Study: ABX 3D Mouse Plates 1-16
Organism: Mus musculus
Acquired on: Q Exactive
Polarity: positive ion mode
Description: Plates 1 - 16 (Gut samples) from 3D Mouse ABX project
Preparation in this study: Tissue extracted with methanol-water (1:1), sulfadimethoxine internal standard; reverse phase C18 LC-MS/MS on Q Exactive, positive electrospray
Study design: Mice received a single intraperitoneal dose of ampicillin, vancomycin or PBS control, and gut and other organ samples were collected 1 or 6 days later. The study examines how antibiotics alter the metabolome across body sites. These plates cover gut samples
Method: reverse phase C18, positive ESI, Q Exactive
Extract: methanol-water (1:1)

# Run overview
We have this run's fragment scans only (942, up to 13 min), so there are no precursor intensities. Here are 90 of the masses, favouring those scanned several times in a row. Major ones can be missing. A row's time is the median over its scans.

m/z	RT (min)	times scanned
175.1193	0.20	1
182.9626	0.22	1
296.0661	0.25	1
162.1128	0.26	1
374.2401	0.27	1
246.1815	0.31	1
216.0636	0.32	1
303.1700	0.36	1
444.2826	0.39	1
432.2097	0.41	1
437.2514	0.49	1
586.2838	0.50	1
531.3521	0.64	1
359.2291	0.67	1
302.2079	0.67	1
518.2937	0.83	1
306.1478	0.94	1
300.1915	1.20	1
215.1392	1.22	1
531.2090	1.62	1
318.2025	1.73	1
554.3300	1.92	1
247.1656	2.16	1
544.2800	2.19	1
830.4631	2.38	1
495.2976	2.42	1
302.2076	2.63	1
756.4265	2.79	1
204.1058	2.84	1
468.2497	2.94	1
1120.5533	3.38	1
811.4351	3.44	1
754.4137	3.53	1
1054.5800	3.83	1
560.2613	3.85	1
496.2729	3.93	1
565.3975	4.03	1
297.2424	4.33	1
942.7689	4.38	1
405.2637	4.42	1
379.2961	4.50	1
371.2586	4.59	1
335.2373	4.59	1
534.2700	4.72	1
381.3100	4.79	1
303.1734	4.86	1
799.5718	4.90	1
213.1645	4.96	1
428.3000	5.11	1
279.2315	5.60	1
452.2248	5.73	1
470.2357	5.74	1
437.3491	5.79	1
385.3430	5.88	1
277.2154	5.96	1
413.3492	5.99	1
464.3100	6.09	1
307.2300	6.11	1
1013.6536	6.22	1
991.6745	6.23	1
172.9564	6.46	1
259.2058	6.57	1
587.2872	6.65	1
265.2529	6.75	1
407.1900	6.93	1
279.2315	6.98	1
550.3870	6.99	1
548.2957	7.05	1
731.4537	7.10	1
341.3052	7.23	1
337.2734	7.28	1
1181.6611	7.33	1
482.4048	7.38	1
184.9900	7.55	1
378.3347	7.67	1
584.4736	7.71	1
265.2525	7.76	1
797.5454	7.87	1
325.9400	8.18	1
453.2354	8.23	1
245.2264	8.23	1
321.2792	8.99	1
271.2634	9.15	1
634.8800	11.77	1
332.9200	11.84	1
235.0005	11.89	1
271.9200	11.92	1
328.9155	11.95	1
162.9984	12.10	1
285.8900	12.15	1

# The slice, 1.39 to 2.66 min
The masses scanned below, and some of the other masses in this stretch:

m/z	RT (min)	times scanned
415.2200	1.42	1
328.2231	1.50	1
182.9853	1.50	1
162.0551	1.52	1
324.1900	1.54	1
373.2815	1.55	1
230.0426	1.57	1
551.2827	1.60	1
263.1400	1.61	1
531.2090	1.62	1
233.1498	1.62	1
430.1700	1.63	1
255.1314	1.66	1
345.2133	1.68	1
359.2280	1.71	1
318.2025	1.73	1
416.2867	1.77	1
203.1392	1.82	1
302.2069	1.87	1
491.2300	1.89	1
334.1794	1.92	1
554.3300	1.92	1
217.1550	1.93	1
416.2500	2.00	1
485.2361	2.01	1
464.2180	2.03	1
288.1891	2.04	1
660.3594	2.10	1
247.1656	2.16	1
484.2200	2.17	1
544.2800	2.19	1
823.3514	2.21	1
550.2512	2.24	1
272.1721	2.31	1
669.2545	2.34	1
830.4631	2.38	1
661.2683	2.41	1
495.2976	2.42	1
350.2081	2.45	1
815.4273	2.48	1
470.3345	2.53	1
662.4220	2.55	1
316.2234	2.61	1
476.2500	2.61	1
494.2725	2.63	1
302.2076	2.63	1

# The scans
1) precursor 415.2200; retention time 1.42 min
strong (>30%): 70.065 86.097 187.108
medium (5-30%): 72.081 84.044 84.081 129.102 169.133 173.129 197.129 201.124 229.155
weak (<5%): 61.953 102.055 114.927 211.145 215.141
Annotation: C18H31N4O7+; most likely C18H30N4O7 as [M+H]+. No structure assigned. Confidence 0.99.
Peak assignments:
- 229.155 C11H21N2O3+ (C7H10N2O4 lost)
- 201.124 C9H17N2O3+
- 197.129 C10H17N2O2+
- 187.108 C8H15N2O3+
- 173.129 C8H17N2O2+
- 169.133 C9H17N2O+
- 129.102 C6H13N2O+
- 86.097 C5H12N+
- 84.081 C5H10N+
- 84.044 C4H6NO+
- 72.081 C4H10N+
- 70.065 C4H8N+

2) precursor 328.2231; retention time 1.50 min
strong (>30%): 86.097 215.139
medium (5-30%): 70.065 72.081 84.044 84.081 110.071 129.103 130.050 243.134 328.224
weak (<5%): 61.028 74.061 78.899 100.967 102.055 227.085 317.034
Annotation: Composition C16H30N3O4+; not identified further. Confidence 1.00.
Peak assignments:
- 328.224 precursor
- 243.134 C11H19N2O4+ (C5H11N lost)
- 215.139 C10H19N2O3+ (C6H11NO lost)
- 130.050 C5H8NO3+ (C11H22N2O lost)
- 129.103 C6H13N2O+ (C10H17NO3 lost)
- 110.071 C5H8N3+
- 86.097 C5H12N+
- 84.081 C5H10N+
- 84.044 C4H6NO+
- 72.081 C4H10N+
- 70.065 C4H8N+

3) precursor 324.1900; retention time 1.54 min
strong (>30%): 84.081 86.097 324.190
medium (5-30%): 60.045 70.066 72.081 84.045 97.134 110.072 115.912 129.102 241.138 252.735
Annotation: C14H27N3NaO4+; most likely C14H27N3O4 as [M+Na]+. No structure assigned. Another ion of the same compound would help confirm this. Confidence 0.91.
Peak assignments:
- 324.190 precursor
- 129.102 C6H13N2O+ (C8H14NNaO3 lost)
- 110.072 C5H8N3+
- 86.097 C5H12N+
- 84.081 C5H10N+
- 84.045 C4H6NO+
- 72.081 C4H10N+
- 70.066 C4H8N+
- 60.045 C2H6NO+

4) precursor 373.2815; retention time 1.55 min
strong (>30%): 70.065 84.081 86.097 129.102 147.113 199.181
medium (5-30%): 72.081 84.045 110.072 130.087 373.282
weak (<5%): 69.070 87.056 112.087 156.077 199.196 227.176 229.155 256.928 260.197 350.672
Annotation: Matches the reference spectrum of isoleucylisoleucyllysine. Formula C18H36N4O4, ion [M+H]+, structure CCC(C)C(N)C(=O)NC(C(=O)NC(CCCCN)C(=O)O)C(C)CC. Isomers are not excluded.
Peak assignments:
- 373.282 precursor
- 260.197 C12H26N3O3+ (C6H11NO lost)
- 227.176 C12H23N2O2+ (C6H14N2O2 lost)
- 199.181 C11H23N2O+ (C7H14N2O3 lost)
- 156.077 C6H10N3O2+
- 147.113 C6H15N2O2+
- 130.087 C6H12NO2+
- 129.102 C6H13N2O+
- 110.072 C5H8N3+
- 86.097 C5H12N+
- 84.081 C5H10N+
- 84.045 C4H6NO+
- 72.081 C4H10N+
- 70.065 C4H8N+

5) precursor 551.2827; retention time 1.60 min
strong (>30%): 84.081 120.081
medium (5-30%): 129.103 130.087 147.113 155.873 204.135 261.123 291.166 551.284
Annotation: Composition C25H39N6O8+; not identified further. Confidence 0.99.
Peak assignments:
- 551.284 precursor
- 291.166 C11H23N4O5+
- 261.123 C14H17N2O3+
- 204.135 C8H18N3O3+
- 147.113 C6H15N2O2+
- 130.087 C6H12NO2+
- 129.103 C6H13N2O+
- 120.081 C8H10N+
- 84.081 C5H10N+

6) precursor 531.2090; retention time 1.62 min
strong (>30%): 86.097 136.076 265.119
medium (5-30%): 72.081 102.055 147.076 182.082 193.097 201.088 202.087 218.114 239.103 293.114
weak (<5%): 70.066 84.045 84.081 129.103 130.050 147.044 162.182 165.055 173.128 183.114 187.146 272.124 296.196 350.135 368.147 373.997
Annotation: C25H31N4O9+; most likely C25H30N4O9 as [M+H]+. No structure assigned. Confidence 0.99.
Peak assignments:
- 293.114 C14H17N2O5+
- 265.119 C13H17N2O4+
- 239.103 C11H15N2O4+
- 218.114 C8H16N3O4+
- 202.087 C12H12NO2+
- 201.088 C8H13N2O4+
- 193.097 C10H13N2O2+
- 182.082 C9H12NO3+
- 147.076 C5H11N2O3+
- 136.076 C8H10NO+
- 102.055 C4H8NO2+
- 86.097 C5H12N+
- 84.045 C4H6NO+
- 72.081 C4H10N+
- 70.066 C4H8N+
Candidates for C25H30N4O9 [M+H]+, with the chance of each:
- 0.21 NC(Cc1ccc(O)cc1)C(=O)NC(CCC(=O)O)C(=O)NCC(=O)NC(Cc1ccc(O)cc1)C(=O)O (in silico)
- 0.79 none of these

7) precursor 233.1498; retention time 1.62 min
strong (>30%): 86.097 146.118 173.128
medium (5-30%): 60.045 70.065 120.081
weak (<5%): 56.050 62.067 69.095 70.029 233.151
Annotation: C10H21N2O4+; most likely C10H20N2O4 as [M+H]+. No structure assigned. Confidence 0.99.
Peak assignments:
- 233.151 precursor
- 173.128 C8H17N2O2+ (C2H4O2 lost)
- 146.118 C7H16NO2+ (C3H5NO2 lost)
- 120.081 C8H10N+
- 86.097 C5H12N+ (C5H9NO4 lost)
- 70.065 C4H8N+ (C6H13NO4 lost)
- 70.029 C3H4NO+ (C7H17NO3 lost)
- 60.045 C2H6NO+ (C8H15NO3 lost)
Candidates for C10H20N2O4 [M+H]+, with the chance of each:
- 0.12 CCC(C)C(NC(=O)C(N)CO)C(=O)OC (in silico)
- 0.88 none of these

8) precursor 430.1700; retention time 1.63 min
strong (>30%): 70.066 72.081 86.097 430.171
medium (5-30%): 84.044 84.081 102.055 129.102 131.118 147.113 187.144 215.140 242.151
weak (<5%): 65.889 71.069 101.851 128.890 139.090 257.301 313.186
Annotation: Small ions: 147.113 C6H15N2O2+, 102.055 C4H8NO2+, 86.097 C5H12N+, 84.081 C5H10N+, 84.044 C4H6NO+, 72.081 C4H10N+, 70.066 C4H8N+. No confident formula. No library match.

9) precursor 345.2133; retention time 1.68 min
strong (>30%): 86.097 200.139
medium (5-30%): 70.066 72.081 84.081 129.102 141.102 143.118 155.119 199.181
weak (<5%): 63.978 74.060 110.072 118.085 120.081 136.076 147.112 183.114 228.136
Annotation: C15H29N4O5+; most likely C15H28N4O5 as [M+H]+. No structure assigned. Confidence 0.95.
Peak assignments:
- 228.136 C10H18N3O3+ (C5H11NO2 lost)
- 200.139 C9H18N3O2+ (C6H11NO3 lost)
- 199.181 C11H23N2O+ (C4H6N2O4 lost)
- 183.114 C9H15N2O2+ (C6H14N2O3 lost)
- 155.119 C8H15N2O+ (C7H14N2O4 lost)
- 143.118 C7H15N2O+
- 141.102 C7H13N2O+
- 129.102 C6H13N2O+
- 86.097 C5H12N+
- 84.081 C5H10N+
- 72.081 C4H10N+
- 70.066 C4H8N+
Candidates for C15H28N4O5 [M+H]+, with the chance of each:
- 0.16 Asn-Val-Ile, CCC(C)C(NC(=O)C(NC(=O)C(N)CC(N)=O)C(C)C)C(=O)O
- 0.06 Asn-Val-Leu, CC(C)CC(NC(=O)C(NC(=O)C(N)CC(N)=O)C(C)C)C(=O)O
- 0.78 none of these

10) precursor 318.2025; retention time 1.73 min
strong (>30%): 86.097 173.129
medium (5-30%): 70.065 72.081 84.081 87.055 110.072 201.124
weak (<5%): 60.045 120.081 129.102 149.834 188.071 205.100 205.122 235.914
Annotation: C14H28N3O5+; most likely C14H27N3O5 as [M+H]+. No structure assigned. Confidence 0.96.
Peak assignments:
- 201.124 C9H17N2O3+ (C5H11NO2 lost)
- 173.129 C8H17N2O2+ (C6H11NO3 lost)
- 120.081 C8H10N+
- 110.072 C5H8N3+
- 87.055 C3H7N2O+
- 86.097 C5H12N+
- 84.081 C5H10N+
- 72.081 C4H10N+
- 70.065 C4H8N+
Candidates for C14H27N3O5 [M+H]+, with the chance of each:
- 0.35 Ser-Ile-Val, CCC(C)C(NC(=O)C(N)CO)C(=O)NC(C(=O)O)C(C)C
- 0.11 Ser-Leu-Val, CC(C)CC(NC(=O)C(N)CO)C(=O)NC(C(=O)O)C(C)C
- 0.54 none of these

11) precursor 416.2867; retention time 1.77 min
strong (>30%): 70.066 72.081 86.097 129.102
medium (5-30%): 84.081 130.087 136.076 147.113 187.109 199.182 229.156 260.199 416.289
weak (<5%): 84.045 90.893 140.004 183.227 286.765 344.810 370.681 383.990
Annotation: C19H38N5O5+; most likely C19H37N5O5 as [M+H]+. No structure assigned. Confidence 0.96.
Peak assignments:
- 416.289 precursor
- 229.156 C11H21N2O3+ (C8H17N3O2 lost)
- 187.109 C8H15N2O3+
- 147.113 C6H15N2O2+
- 136.076 C8H10NO+
- 130.087 C6H12NO2+
- 129.102 C6H13N2O+
- 86.097 C5H12N+
- 84.081 C5H10N+
- 84.045 C4H6NO+
- 72.081 C4H10N+
- 70.066 C4H8N+

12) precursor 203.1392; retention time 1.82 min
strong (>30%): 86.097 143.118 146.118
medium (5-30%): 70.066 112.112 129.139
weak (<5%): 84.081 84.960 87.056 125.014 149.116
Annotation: Composition C9H19N2O3+; not identified further. Confidence 1.00.
Peak assignments:
- 146.118 C7H16NO2+ (C2H3NO lost)
- 143.118 C7H15N2O+ (C2H4O2 lost)
- 129.139 C7H17N2+ (C2H2O3 lost)
- 112.112 C7H14N+ (C2H5NO3 lost)
- 86.097 C5H12N+ (C4H7NO3 lost)
- 70.066 C4H8N+ (C5H11NO3 lost)

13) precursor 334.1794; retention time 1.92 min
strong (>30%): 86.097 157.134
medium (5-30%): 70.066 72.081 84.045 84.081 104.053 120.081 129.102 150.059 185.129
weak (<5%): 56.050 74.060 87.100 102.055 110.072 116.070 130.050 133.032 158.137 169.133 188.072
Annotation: C14H28N3O4S+; most likely C14H27N3O4S as [M+H]+. No structure assigned. Confidence 0.99.
Peak assignments:
- 185.129 C9H17N2O2+ (C5H11NO2S lost)
- 157.134 C8H17N2O+ (C6H11NO3S lost)
- 150.059 C5H12NO2S+ (C9H16N2O2 lost)
- 129.102 C6H13N2O+
- 120.081 C8H10N+
- 104.053 C4H10NS+
- 86.097 C5H12N+
- 84.081 C5H10N+
- 84.045 C4H6NO+
- 72.081 C4H10N+
- 70.066 C4H8N+

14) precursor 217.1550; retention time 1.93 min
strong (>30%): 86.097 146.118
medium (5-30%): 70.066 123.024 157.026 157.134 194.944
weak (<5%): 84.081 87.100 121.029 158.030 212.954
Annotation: C10H21N2O3+; most likely C10H20N2O3 as [M+H]+. No structure assigned. Confidence 0.96.
Peak assignments:
- 157.134 C8H17N2O+ (C2H4O2 lost)
- 146.118 C7H16NO2+ (C3H5NO lost)
- 86.097 C5H12N+ (C5H9NO3 lost)
- 70.066 C4H8N+ (C6H13NO3 lost)

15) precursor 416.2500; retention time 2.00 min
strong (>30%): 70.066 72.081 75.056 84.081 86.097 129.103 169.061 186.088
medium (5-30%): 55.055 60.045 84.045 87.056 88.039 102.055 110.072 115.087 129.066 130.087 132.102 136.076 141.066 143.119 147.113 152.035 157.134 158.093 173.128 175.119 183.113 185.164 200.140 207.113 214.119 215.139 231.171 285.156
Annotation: C18H34N5O6+; most likely C18H33N5O6 as [M+H]+. No structure assigned. Confidence 0.99.
Peak assignments:
- 285.156 C12H21N4O4+ (C6H13NO2 lost)
- 231.171 C11H23N2O3+ (C7H11N3O3 lost)
- 215.139 C10H19N2O3+
- 214.119 C9H16N3O3+
- 207.113 C11H15N2O2+
- 200.140 C9H18N3O2+
- 186.088 C7H12N3O3+
- 183.113 C9H15N2O2+
- 175.119 C6H15N4O2+
- 173.128 C8H17N2O2+
- 169.061 C7H9N2O3+
- 158.093 C6H12N3O2+
- 157.134 C8H17N2O+
- 152.035 C7H6NO3+
- 147.113 C6H15N2O2+
- 143.119 C7H15N2O+
- 141.066 C6H9N2O2+
- 136.076 C8H10NO+
- 132.102 C6H14NO2+
- 130.087 C6H12NO2+
- 129.103 C6H13N2O+
- 129.066 C5H9N2O2+
- 115.087 C5H11N2O+
- 110.072 C5H8N3+
- 102.055 C4H8NO2+
- 88.039 C3H6NO2+
- 87.056 C3H7N2O+
- 86.097 C5H12N+
- 84.081 C5H10N+
- 84.045 C4H6NO+
- 75.056 C2H7N2O+
- 72.081 C4H10N+
- 70.066 C4H8N+
- 60.045 C2H6NO+
- 55.055 C4H7+

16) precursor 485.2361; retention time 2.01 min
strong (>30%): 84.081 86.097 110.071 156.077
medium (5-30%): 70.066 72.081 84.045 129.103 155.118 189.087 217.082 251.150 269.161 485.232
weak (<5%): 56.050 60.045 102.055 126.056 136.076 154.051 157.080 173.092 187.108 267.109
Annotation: C20H33N6O8+; most likely C20H32N6O8 as [M+H]+. No structure assigned. Confidence 0.98. Likely class: Polypeptides.
Peak assignments:
- 485.232 precursor
- 217.082 C8H13N2O5+
- 189.087 C7H13N2O4+
- 156.077 C6H10N3O2+
- 155.118 C8H15N2O+
- 129.103 C6H13N2O+
- 110.071 C5H8N3+
- 86.097 C5H12N+
- 84.081 C5H10N+
- 84.045 C4H6NO+
- 72.081 C4H10N+
- 70.066 C4H8N+
Candidates for C20H32N6O8 [M+H]+, with the chance of each:
- 0.09 CC(C)CC(NC(=O)C(CCC(=O)O)NC(=O)C(N)CO)C(=O)NC(Cc1cnc[nH]1)C(=O)O (in silico)
- 0.08 CCC(C)C(NC(=O)C(CCC(=O)O)NC(=O)C(N)CO)C(=O)NC(Cc1cnc[nH]1)C(=O)O (in silico)
- 0.83 none of these

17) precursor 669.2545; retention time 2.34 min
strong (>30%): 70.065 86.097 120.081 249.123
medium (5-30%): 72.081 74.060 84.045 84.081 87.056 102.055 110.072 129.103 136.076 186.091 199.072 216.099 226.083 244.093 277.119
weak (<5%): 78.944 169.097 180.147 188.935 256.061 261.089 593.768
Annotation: Tentative composition C26H42N6NaO11S+. Another ion of the same compound would help confirm this. Confidence 0.63.
Peak assignments:
- 249.123 C13H17N2O3+
- 244.093 C9H14N3O5+
- 226.083 C9H12N3O4+
- 216.099 C8H14N3O4+
- 186.091 C12H12NO+
- 169.097 C8H13N2O2+
- 136.076 C8H10NO+
- 129.103 C6H13N2O+
- 120.081 C8H10N+
- 110.072 C5H8N3+
- 102.055 C4H8NO2+
- 87.056 C3H7N2O+
- 86.097 C5H12N+
- 84.081 C5H10N+
- 84.045 C4H6NO+
- 74.060 C3H8NO+
- 72.081 C4H10N+
- 70.065 C4H8N+

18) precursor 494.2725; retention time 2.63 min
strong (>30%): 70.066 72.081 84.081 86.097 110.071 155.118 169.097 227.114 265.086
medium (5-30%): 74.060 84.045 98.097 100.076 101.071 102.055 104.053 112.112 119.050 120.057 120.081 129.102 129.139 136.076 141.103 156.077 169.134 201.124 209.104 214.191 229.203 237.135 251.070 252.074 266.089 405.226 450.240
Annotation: Small ions: 169.134 C9H17N2O+, 156.077 C6H10N3O2+, 155.118 C8H15N2O+, 141.103 C7H13N2O+, 136.076 C8H10NO+, 129.139 C7H17N2+, 129.102 C6H13N2O+, 120.081 C8H10N+, 112.112 C7H14N+, 110.071 C5H8N3+, 102.055 C4H8NO2+, 101.071 C4H9N2O+, 100.076 C5H10NO+, 98.097 C6H12N+, 86.097 C5H12N+, 84.081 C5H10N+, 84.045 C4H6NO+, 74.060 C3H8NO+, 72.081 C4H10N+, 70.066 C4H8N+. No confident formula. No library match.

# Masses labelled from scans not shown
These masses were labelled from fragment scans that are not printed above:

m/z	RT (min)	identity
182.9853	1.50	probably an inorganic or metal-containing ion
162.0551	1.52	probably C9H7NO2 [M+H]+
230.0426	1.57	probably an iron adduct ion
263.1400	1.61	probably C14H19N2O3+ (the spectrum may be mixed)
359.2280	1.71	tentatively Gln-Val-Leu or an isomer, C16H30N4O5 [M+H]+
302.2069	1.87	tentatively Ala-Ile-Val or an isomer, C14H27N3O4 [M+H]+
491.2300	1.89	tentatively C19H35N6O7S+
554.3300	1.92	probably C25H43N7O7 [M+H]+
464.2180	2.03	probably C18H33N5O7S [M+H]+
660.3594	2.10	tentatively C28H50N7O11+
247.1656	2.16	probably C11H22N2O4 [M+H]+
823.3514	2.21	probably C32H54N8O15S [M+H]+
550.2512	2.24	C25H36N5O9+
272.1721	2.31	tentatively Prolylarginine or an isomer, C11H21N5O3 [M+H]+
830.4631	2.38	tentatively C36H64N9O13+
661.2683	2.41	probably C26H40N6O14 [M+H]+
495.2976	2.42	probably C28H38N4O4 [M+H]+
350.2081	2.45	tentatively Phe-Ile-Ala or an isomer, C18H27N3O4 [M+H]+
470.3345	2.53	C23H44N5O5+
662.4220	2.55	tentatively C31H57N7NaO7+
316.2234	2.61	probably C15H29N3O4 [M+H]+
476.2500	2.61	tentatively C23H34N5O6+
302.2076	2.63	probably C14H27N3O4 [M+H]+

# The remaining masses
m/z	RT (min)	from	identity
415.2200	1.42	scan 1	probably C18H30N4O7 [M+H]+
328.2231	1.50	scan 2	C16H30N3O4+
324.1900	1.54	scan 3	probably C14H27N3O4 [M+Na]+
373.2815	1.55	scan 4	putatively isoleucylisoleucyllysine or an isomer, C18H36N4O4 [M+H]+
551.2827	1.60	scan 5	C25H39N6O8+
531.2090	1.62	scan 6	probably C25H30N4O9 [M+H]+
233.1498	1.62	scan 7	probably C10H20N2O4 [M+H]+
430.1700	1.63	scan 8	unknown
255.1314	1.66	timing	probably [M+Na]+ of the molecule that gives 233.1498 (C10H20N2O4)
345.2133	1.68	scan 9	probably C15H28N4O5 [M+H]+
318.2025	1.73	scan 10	probably C14H27N3O5 [M+H]+
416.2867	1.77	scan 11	probably C19H37N5O5 [M+H]+
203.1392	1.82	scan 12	C9H19N2O3+
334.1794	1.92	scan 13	probably C14H27N3O4S [M+H]+
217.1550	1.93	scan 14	probably C10H20N2O3 [M+H]+
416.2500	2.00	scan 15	probably C18H33N5O6 [M+H]+
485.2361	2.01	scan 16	probably C20H32N6O8 [M+H]+
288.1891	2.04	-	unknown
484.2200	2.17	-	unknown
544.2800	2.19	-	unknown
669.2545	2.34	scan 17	tentatively C26H42N6NaO11S+
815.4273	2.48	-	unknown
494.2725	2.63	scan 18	unknown

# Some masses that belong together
- At 1.62 min, 2 masses probably come from one molecule, C10H20N2O4: 233.1498 [M+H]+ and 255.1314 [M+Na]+.